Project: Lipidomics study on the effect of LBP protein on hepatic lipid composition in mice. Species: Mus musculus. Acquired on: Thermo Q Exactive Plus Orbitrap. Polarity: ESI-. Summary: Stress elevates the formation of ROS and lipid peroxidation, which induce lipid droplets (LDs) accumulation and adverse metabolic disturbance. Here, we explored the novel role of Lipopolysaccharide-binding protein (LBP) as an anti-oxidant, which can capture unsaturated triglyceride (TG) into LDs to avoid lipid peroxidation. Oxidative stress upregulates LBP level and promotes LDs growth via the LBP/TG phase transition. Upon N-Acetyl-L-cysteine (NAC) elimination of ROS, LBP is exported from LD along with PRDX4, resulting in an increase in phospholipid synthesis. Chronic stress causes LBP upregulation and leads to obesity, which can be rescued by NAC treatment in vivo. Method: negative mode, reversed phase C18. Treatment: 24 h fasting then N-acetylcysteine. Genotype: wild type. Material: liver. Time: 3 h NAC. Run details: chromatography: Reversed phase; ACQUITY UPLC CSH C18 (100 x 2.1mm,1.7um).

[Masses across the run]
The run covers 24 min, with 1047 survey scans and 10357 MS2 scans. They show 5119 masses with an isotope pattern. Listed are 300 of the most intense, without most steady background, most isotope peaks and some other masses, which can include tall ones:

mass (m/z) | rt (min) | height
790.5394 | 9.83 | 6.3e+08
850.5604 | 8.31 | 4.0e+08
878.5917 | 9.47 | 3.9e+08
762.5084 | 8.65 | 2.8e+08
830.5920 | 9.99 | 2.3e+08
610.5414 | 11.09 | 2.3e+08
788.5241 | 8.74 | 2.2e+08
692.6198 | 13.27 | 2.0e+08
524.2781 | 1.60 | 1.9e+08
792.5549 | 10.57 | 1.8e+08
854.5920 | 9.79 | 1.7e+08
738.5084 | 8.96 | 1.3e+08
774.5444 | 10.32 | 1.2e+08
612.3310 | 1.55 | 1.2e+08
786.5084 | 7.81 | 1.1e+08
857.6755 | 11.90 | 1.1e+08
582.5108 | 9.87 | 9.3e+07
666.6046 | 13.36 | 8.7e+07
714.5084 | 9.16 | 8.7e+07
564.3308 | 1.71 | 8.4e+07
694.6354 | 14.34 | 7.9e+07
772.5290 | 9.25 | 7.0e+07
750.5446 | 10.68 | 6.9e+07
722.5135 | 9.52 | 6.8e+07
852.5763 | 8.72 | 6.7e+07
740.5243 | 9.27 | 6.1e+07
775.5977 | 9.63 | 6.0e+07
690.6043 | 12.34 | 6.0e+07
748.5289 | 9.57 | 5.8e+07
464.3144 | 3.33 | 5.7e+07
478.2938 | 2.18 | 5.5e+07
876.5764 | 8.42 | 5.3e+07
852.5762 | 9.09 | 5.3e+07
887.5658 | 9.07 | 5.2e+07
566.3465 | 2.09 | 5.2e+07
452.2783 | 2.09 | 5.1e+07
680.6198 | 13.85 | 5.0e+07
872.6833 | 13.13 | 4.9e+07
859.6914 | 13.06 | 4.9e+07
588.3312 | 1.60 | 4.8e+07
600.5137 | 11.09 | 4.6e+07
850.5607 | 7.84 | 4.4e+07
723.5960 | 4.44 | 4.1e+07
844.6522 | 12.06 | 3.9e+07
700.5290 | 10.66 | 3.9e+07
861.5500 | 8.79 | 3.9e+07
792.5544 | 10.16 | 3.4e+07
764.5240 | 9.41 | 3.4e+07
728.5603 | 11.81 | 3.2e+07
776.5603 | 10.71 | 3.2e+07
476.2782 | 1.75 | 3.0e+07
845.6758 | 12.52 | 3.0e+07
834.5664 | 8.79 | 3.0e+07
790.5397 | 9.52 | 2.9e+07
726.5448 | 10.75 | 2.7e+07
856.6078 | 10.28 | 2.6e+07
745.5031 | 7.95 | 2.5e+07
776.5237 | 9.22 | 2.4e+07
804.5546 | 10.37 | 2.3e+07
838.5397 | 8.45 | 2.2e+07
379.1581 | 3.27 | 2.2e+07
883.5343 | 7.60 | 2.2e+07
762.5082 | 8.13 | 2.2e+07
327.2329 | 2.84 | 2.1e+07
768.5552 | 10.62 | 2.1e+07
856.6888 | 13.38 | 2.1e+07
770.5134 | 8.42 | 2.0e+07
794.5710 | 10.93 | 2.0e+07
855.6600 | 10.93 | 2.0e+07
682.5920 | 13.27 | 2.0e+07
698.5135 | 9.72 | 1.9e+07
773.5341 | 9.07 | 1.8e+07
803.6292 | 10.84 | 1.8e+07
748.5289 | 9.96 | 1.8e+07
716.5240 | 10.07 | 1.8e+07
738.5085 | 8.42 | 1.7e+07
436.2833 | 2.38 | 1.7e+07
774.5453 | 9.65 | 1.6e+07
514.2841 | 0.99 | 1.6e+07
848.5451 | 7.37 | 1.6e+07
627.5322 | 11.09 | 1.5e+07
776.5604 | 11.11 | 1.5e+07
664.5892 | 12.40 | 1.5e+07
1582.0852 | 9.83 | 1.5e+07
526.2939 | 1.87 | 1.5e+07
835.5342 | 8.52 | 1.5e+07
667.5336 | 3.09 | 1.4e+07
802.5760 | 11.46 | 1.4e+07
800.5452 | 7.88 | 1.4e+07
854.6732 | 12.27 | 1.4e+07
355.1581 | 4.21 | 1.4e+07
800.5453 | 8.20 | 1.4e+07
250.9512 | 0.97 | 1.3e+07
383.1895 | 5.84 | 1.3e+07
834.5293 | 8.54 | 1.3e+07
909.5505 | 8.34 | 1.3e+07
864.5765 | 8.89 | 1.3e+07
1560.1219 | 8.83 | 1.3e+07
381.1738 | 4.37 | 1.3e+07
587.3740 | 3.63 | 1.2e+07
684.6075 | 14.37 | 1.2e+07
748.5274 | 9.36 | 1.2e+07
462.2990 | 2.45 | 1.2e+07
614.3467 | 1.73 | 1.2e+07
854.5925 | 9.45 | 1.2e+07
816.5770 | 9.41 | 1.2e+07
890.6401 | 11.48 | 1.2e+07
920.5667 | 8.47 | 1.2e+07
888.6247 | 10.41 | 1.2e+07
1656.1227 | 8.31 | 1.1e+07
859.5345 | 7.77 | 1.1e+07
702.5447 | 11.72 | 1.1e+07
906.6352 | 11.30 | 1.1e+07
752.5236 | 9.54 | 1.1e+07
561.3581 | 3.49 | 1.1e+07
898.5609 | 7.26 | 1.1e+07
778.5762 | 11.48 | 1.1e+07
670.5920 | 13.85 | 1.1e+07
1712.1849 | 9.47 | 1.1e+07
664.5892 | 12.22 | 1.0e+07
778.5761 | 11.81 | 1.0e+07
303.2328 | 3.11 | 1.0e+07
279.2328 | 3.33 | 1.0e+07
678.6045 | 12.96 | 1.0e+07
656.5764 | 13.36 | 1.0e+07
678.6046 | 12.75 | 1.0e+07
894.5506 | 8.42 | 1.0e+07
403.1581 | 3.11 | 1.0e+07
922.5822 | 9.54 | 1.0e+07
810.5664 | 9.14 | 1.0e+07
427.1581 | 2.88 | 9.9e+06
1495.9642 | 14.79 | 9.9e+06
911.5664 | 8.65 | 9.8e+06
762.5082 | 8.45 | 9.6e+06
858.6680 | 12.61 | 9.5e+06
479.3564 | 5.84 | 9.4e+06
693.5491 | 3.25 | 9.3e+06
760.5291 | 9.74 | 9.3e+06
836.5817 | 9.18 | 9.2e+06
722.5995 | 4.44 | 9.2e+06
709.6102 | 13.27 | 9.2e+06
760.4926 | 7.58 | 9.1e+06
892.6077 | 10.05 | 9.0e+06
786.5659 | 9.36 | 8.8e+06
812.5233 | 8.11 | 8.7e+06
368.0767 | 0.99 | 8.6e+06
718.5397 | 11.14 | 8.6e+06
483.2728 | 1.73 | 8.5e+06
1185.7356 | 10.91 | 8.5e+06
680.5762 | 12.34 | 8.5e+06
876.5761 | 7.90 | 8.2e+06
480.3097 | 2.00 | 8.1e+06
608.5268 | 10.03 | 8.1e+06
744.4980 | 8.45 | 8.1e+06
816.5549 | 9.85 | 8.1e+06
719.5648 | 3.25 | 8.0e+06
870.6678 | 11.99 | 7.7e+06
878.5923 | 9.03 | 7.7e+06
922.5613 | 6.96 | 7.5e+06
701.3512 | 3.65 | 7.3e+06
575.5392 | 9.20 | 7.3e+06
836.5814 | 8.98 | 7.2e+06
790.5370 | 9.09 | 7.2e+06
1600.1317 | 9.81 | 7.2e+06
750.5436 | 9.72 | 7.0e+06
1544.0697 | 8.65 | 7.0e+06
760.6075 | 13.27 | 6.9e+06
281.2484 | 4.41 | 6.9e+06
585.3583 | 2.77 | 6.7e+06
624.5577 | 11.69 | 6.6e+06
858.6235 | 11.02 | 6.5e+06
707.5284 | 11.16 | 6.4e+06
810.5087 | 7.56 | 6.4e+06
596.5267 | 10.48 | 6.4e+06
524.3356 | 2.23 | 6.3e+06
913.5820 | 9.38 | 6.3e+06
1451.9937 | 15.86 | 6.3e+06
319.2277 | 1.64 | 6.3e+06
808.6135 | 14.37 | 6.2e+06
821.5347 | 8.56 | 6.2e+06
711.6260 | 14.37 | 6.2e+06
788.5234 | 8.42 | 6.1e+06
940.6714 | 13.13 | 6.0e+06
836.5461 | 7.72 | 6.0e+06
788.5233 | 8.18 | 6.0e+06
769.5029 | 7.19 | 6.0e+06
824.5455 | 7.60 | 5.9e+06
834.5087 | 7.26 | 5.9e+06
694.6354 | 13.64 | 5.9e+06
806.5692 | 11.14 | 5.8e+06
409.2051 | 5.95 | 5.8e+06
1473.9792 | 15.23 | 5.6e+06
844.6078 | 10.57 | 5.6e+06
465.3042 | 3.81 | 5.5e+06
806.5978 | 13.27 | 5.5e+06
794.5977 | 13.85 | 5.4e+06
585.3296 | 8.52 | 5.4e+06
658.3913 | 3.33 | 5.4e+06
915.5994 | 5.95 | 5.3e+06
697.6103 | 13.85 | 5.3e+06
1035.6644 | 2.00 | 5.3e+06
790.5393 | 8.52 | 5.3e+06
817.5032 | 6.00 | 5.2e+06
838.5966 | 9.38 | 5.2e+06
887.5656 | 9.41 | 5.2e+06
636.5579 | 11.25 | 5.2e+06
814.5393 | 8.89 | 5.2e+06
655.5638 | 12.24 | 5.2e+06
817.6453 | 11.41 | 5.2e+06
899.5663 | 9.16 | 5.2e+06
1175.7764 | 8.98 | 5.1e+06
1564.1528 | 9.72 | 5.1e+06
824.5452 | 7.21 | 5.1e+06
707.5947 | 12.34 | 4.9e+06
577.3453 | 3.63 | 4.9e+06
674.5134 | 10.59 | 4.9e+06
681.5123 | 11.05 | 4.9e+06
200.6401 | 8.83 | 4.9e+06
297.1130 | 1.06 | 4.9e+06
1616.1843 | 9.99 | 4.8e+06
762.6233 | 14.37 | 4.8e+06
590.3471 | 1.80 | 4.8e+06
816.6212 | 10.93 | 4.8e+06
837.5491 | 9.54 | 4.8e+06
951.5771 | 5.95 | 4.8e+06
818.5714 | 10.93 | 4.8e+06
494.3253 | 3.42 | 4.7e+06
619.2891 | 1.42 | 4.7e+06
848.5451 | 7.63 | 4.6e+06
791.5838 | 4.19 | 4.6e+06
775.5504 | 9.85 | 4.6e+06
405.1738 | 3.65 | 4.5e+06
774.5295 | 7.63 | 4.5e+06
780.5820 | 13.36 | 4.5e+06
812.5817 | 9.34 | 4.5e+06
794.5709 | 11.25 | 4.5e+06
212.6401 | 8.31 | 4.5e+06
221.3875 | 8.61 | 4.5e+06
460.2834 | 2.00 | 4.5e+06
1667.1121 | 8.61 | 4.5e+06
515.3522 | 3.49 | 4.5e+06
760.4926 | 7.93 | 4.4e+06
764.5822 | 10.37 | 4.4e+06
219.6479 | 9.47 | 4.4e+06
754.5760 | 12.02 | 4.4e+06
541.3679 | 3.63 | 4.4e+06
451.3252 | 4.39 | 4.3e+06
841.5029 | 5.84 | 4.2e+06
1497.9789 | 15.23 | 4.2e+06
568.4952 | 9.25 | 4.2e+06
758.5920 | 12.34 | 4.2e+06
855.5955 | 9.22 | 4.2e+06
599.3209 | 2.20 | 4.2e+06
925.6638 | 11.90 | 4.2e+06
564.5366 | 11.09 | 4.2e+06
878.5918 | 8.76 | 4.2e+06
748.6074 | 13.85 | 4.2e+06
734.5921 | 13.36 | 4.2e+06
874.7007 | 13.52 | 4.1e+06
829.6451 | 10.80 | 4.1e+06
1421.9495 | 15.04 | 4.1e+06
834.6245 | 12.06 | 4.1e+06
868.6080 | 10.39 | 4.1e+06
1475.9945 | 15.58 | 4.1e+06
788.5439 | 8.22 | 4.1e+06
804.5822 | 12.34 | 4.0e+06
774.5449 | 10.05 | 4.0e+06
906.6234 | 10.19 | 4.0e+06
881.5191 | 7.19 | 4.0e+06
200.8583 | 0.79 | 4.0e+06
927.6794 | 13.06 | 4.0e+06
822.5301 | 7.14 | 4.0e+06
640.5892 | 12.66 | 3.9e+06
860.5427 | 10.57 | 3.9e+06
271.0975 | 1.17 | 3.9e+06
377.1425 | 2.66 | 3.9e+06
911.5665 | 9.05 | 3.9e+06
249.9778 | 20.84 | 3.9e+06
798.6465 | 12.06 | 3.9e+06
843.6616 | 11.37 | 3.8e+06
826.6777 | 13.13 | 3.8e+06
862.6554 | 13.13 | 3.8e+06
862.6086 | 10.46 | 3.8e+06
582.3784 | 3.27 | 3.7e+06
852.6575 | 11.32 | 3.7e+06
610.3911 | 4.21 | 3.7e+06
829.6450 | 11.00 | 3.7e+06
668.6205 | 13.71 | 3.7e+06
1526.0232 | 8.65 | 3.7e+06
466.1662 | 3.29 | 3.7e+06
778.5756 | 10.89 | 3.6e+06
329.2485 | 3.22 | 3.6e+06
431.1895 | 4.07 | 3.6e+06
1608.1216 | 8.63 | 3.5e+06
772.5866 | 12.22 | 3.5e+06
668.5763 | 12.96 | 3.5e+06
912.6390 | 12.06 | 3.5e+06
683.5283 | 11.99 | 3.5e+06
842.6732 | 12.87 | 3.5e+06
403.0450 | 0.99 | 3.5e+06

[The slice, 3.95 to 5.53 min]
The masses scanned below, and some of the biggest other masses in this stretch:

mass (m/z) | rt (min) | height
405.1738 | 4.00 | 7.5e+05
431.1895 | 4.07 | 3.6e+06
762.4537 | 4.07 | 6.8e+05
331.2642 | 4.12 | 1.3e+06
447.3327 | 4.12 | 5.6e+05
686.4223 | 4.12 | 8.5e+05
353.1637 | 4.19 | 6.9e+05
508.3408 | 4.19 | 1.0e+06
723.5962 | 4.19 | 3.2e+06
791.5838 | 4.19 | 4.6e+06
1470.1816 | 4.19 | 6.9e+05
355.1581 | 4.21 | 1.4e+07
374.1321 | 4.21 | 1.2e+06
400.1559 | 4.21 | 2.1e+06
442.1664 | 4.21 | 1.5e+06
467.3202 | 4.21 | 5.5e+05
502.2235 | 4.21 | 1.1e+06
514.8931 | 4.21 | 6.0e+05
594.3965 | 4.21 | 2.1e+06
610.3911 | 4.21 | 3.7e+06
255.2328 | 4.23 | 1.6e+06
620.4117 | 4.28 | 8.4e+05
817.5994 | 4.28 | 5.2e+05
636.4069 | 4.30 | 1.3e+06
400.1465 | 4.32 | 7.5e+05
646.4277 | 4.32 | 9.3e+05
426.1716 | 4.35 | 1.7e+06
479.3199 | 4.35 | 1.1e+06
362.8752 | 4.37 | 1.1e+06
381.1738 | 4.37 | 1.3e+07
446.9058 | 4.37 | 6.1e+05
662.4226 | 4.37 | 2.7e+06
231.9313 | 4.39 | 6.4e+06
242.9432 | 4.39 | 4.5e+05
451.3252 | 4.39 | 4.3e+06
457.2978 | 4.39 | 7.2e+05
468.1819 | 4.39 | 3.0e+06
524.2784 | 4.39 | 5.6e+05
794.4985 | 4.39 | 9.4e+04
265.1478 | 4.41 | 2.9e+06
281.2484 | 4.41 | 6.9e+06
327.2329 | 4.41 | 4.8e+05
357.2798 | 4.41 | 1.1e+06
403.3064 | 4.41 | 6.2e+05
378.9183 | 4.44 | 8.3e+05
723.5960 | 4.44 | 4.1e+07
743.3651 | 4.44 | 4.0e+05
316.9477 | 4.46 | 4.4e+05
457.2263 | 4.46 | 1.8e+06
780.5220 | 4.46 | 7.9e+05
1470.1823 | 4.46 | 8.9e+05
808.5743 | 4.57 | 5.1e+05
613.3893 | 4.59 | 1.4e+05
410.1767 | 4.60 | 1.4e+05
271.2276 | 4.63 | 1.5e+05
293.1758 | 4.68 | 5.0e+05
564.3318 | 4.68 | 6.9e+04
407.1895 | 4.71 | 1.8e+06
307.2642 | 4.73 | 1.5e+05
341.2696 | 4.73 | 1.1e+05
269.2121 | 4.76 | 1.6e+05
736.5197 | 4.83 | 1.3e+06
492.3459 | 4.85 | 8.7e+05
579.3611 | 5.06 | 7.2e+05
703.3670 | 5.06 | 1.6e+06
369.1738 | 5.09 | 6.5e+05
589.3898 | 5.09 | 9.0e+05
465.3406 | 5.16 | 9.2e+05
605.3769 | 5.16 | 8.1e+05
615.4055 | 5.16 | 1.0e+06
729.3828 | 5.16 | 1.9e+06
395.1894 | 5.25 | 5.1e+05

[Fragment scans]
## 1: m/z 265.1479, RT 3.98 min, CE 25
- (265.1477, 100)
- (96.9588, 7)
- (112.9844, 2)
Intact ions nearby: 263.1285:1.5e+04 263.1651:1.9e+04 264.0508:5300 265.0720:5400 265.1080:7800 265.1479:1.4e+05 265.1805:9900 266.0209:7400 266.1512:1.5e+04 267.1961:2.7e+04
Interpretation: Tentative composition C12H25O4S-. A better scan would help confirm this.

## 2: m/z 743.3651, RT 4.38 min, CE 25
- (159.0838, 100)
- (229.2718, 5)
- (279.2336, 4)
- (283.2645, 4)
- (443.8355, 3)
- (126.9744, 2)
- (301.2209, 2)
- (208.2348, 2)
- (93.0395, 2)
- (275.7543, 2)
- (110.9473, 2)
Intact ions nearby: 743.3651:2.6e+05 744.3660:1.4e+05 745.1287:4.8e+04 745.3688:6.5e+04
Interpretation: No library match. No formula scored well.

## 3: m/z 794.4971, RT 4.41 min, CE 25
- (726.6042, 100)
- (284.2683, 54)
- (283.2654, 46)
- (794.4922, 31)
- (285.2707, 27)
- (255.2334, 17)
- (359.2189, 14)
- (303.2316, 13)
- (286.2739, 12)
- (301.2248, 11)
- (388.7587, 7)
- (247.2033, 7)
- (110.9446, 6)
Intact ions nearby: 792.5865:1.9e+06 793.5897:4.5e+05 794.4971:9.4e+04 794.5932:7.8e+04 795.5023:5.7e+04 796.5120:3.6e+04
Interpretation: Tentative composition C43H73NO10P-.

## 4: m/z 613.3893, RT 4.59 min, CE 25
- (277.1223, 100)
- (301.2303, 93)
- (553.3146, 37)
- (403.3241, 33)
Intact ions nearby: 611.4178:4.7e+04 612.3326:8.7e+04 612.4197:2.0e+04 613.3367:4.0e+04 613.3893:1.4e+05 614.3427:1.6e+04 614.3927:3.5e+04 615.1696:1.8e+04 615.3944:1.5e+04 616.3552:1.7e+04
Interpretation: Tentative composition C34H54N4O4P-. Estimated probability 0.51.

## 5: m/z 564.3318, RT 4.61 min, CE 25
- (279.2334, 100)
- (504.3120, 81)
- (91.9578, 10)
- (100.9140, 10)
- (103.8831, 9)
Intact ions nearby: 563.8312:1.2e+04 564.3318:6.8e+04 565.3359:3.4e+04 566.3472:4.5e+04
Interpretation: Level 3: LPC 18:2 | C26H50NO7P | [M+HCOO]-. Double-bond position and branching are not determined.
Peak formulas, by exact mass: 279.2334 C18H31O2-

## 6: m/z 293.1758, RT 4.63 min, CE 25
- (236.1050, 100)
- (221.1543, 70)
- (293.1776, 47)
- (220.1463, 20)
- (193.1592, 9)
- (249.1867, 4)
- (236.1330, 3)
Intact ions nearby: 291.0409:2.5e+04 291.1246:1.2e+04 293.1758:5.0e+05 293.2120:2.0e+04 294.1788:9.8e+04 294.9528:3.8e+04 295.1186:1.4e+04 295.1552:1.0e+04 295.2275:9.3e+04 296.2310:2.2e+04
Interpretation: The ion is C17H25O4-. Estimated probability 1.00.
Peak formulas, by exact mass: 293.1776 C17H25O4- (precursor); 249.1867 C16H25O2- (CO2 lost); 236.1050 C13H16O4-•; 221.1543 C14H21O2- (C3H4O2 lost); 220.1463 C14H20O2-•; 193.1592 C13H21O- (C4H4O3 lost)

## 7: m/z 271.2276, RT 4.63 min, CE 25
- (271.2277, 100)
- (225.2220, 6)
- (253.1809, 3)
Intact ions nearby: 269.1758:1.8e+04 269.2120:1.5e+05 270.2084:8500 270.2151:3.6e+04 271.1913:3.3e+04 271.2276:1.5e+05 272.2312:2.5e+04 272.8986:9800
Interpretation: The ion is C16H31O3-. Estimated probability 0.98.
Peak formulas, by exact mass: 271.2277 C16H31O3- (precursor); 225.2220 C15H29O- (CH2O2 lost)

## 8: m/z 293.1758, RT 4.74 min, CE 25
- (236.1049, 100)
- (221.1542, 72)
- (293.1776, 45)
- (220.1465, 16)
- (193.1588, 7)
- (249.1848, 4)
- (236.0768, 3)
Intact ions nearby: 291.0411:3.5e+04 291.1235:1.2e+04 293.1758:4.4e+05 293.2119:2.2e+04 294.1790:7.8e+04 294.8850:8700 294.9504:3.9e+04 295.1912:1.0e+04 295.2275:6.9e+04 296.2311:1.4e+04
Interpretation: The ion is C17H25O4-. Estimated probability 1.00.
Peak formulas, by exact mass: 293.1776 C17H25O4- (precursor); 236.1049 C13H16O4-•; 221.1542 C14H21O2- (C3H4O2 lost); 220.1465 C14H20O2-•; 193.1588 C13H21O- (C4H4O3 lost)

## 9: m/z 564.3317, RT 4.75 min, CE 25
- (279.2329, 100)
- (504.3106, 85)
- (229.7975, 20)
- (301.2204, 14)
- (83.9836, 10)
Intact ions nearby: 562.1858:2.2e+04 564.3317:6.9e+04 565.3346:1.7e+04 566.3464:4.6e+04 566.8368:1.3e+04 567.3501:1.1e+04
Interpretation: Lipid: LPC 18:2 (C26H50NO7P, [M+HCOO]-).
Peak formulas, by exact mass: 279.2329 C18H31O2-

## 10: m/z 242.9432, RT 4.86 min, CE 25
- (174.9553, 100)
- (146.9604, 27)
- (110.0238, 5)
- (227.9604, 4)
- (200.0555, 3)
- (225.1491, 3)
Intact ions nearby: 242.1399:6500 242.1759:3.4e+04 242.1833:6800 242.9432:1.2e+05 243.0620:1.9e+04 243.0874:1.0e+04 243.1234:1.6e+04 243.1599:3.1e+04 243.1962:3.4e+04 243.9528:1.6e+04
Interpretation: Likely inorganic or metal-containing ion. A better scan would help confirm this. Estimated probability 0.78.

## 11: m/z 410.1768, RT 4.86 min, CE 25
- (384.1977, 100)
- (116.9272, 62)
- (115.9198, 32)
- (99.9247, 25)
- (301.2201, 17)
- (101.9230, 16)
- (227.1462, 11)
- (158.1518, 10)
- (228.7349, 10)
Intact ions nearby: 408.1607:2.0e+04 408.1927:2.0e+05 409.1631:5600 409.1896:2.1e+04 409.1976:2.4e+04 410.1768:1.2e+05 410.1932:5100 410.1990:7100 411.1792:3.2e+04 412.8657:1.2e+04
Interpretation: Reads as iron adduct ion (FeC17H37NO4Cl-). Estimated probability 0.70.

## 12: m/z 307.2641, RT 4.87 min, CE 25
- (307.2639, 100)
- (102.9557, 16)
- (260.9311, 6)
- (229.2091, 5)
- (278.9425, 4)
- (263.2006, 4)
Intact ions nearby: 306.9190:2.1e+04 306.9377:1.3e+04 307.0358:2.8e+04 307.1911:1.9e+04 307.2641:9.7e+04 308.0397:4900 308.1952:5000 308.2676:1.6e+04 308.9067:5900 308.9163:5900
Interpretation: Tentative composition C20H35O2-. A better scan would help confirm this.

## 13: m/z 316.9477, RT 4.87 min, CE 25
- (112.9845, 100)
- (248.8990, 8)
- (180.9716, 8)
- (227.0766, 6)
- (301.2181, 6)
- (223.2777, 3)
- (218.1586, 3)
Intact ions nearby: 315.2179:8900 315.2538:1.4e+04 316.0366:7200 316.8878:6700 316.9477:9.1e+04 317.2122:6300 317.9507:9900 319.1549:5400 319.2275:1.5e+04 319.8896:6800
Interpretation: Likely inorganic or metal-containing ion. Estimated probability 0.80.

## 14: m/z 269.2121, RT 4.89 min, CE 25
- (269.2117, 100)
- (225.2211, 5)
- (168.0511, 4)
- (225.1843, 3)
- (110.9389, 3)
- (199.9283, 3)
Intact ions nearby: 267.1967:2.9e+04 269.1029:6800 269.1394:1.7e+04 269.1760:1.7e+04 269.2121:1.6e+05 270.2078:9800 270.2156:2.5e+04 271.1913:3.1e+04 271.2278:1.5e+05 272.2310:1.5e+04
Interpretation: Tentative composition C16H29O3-.

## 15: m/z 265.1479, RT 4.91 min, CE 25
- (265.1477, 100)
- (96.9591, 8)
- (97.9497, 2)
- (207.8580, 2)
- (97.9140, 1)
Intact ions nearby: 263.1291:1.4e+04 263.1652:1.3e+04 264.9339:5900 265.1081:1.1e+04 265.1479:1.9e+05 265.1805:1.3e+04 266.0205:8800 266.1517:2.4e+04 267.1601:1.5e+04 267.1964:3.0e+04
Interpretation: Tentative composition C12H25O4S-. Estimated probability 0.51.
Peak formulas, by exact mass: 265.1477 C12H25O4S- (precursor); 96.9591 HO4S- (C12H24 lost)

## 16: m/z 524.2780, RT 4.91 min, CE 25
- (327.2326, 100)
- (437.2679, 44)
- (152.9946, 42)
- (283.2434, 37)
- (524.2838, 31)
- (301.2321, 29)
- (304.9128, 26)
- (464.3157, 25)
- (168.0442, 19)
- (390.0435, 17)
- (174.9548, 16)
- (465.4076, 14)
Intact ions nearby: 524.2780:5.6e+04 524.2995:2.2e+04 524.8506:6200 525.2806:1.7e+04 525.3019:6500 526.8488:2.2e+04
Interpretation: The ion is C27H43NO7P-. A better scan would help confirm this.

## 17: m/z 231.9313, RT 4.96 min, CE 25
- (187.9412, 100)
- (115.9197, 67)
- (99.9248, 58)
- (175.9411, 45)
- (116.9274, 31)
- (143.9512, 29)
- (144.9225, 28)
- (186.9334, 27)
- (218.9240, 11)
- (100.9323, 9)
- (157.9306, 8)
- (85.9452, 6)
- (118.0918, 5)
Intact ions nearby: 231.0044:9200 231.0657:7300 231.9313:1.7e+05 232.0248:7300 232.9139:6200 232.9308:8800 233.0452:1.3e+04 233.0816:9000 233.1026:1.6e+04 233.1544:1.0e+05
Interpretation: Likely inorganic or metal-containing ion. Estimated probability 0.80.

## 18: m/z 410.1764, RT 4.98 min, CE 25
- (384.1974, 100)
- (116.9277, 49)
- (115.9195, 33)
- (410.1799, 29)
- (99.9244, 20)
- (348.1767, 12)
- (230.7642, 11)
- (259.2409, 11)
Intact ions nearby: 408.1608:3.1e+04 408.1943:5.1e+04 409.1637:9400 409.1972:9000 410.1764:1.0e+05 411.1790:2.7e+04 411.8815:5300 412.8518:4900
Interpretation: Reads as iron adduct ion (FeC17H37NO4Cl-). Estimated probability 0.70.

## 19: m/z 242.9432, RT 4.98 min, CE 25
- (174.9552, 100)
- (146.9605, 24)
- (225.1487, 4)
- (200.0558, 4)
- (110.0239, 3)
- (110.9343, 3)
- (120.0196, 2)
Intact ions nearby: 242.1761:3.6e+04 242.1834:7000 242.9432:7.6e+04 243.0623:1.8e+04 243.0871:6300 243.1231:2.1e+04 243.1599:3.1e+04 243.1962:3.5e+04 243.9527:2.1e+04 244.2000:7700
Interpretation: Likely inorganic or metal-containing ion. A better scan would help confirm this. Estimated probability 0.78. The spectrum may be mixed.

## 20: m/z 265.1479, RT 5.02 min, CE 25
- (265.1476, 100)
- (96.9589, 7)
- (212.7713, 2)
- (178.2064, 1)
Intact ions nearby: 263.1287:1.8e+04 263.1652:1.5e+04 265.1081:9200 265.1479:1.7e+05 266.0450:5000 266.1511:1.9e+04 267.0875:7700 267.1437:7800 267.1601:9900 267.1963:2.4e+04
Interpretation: Tentative composition C12H25O4S-.

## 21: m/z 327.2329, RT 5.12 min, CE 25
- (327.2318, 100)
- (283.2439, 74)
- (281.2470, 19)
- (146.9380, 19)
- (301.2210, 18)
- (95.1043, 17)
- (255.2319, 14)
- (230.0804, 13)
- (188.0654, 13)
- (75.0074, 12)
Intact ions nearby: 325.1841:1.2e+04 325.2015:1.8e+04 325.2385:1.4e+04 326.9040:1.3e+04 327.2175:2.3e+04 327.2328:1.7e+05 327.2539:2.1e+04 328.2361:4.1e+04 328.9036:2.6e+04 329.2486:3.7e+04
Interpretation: Likely formula C22H32O2 ([M-H]-, ion C22H31O2-).

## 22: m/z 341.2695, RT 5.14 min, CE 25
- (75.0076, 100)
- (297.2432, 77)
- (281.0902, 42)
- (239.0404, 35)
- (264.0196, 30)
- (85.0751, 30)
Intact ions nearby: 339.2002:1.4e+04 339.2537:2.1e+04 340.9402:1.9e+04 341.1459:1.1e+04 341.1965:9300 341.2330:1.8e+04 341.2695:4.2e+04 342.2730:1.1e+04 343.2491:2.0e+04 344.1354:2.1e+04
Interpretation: Tentative composition C20H37O4-. A better scan would help confirm this. The spectrum may be mixed.

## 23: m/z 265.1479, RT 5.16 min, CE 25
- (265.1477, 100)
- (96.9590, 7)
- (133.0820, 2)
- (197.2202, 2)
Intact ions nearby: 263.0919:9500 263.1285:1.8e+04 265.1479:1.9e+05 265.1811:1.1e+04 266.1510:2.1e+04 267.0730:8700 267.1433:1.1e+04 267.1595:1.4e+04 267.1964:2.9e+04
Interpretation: Tentative composition C12H25O4S-. Estimated probability 0.51.
Structure candidates for C12H26O4S [M-H]-, most likely first: Dodecyl sulfate, CCCCCCCCCCCCOS(=O)(=O)O (0.28); other (0.72)
Peak formulas, by exact mass: 265.1477 C12H25O4S- (precursor); 96.9590 HO4S- (C12H24 lost)

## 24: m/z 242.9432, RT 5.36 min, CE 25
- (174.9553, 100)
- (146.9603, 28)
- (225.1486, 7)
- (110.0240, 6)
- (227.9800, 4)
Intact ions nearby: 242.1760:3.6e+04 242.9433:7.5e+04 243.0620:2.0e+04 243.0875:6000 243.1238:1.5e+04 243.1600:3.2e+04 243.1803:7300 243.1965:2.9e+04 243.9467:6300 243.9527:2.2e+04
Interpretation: Likely inorganic or metal-containing ion. A better scan would help confirm this. Estimated probability 0.78. The spectrum may be mixed.

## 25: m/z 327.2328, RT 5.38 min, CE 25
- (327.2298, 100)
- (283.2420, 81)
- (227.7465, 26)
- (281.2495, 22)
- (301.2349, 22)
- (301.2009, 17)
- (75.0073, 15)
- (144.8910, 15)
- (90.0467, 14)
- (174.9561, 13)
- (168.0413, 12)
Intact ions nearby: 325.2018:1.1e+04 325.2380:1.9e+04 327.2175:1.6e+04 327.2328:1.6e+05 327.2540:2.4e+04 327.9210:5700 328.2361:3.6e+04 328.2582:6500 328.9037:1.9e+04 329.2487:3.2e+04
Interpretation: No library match. No formula scored well. Neutral losses: CO2 to 283.2420.

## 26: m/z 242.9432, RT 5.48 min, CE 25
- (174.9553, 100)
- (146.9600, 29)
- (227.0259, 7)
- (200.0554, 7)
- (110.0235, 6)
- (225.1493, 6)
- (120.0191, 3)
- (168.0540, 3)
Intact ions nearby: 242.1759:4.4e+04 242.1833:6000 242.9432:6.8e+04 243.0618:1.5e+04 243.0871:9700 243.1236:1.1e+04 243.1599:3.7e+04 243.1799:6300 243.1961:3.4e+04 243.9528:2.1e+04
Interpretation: Likely inorganic or metal-containing ion. A better scan would help confirm this. Estimated probability 0.78. The spectrum may be mixed.

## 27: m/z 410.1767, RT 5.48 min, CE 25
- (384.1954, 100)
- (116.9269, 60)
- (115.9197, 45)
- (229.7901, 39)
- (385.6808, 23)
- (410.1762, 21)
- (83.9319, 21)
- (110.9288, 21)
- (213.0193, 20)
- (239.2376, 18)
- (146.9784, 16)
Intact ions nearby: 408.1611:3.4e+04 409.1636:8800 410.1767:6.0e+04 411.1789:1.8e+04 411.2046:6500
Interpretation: Reads as iron adduct ion (FeC17H37NO4Cl-). A better scan would help confirm this. Estimated probability 0.69.

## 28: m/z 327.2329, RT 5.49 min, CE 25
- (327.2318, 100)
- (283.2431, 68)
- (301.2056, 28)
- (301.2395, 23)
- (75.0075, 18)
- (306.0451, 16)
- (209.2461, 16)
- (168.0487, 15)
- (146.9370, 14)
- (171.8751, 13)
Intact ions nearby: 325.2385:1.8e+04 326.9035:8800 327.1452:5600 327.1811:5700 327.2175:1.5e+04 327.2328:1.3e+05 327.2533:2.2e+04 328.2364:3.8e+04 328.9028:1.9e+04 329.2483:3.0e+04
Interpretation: The ion is C22H31O2-. A better scan would help confirm this.

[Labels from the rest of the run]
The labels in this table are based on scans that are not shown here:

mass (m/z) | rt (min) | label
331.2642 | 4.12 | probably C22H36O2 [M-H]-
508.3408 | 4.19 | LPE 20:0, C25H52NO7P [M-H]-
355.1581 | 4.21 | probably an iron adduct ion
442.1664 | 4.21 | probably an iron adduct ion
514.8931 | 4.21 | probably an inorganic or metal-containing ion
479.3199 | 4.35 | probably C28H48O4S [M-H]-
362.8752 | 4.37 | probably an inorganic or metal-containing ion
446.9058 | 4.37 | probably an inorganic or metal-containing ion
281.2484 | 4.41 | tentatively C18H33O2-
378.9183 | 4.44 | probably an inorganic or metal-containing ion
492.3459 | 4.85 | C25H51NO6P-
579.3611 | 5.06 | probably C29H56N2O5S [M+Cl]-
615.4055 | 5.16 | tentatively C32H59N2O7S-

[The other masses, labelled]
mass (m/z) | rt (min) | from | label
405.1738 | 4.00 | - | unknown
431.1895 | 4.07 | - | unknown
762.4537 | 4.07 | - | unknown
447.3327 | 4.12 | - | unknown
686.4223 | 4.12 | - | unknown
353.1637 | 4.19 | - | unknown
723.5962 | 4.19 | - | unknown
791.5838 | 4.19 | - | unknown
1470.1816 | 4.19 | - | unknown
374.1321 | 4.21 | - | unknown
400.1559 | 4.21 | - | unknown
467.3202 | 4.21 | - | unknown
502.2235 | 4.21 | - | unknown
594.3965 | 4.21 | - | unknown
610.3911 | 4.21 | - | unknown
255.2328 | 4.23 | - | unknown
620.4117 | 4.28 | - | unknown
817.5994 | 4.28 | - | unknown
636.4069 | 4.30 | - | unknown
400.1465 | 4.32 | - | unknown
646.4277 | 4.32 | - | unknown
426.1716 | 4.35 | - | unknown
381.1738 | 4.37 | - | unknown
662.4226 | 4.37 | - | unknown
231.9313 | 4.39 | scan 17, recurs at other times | probably an inorganic or metal-containing ion (perhaps background, or a peak's tail)
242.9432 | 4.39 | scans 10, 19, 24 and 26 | probably an inorganic or metal-containing ion
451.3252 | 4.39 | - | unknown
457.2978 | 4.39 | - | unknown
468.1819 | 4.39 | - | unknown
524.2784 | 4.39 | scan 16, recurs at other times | probably C27H43NO7P- (perhaps background, or a peak's tail)
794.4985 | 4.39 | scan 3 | tentatively C43H73NO10P-
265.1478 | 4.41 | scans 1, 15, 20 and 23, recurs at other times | tentatively C12H25O4S- (perhaps background, or a peak's tail)
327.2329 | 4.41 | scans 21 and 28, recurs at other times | probably C22H32O2 [M-H]- (perhaps background, or a peak's tail)
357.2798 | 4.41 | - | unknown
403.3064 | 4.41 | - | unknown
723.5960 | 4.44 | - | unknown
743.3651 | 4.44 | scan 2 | unknown
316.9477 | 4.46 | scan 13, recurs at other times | probably an inorganic or metal-containing ion (perhaps background, or a peak's tail)
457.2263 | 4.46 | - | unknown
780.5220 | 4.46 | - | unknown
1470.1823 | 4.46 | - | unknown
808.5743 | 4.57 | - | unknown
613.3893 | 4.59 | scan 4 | tentatively C34H54N4O4P-
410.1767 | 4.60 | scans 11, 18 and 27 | probably an iron adduct ion
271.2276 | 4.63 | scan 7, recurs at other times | C16H31O3- (perhaps background, or a peak's tail)
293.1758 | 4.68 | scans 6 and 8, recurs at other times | C17H25O4- (perhaps background, or a peak's tail)
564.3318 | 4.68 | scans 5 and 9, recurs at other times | LPC 18:2, C26H50NO7P [M+HCOO]- (perhaps background, or a peak's tail)
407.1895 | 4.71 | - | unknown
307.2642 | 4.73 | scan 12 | tentatively C20H35O2-
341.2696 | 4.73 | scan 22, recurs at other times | tentatively C20H37O4- (the spectrum may be mixed) (perhaps background, or a peak's tail)
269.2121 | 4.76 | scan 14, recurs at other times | tentatively C16H29O3- (perhaps background, or a peak's tail)
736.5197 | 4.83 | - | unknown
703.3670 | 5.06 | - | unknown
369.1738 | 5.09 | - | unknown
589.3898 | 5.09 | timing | probably [M+HCOO]- of the molecule that gives 579.3611 (C29H56N2O5S)
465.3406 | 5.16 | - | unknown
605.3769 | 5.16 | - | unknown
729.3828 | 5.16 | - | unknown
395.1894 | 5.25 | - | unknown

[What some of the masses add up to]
- At 5.06 min, 2 masses probably come from one molecule, C29H56N2O5S: 579.3611 [M+Cl]- and 589.3898 [M+HCOO]-.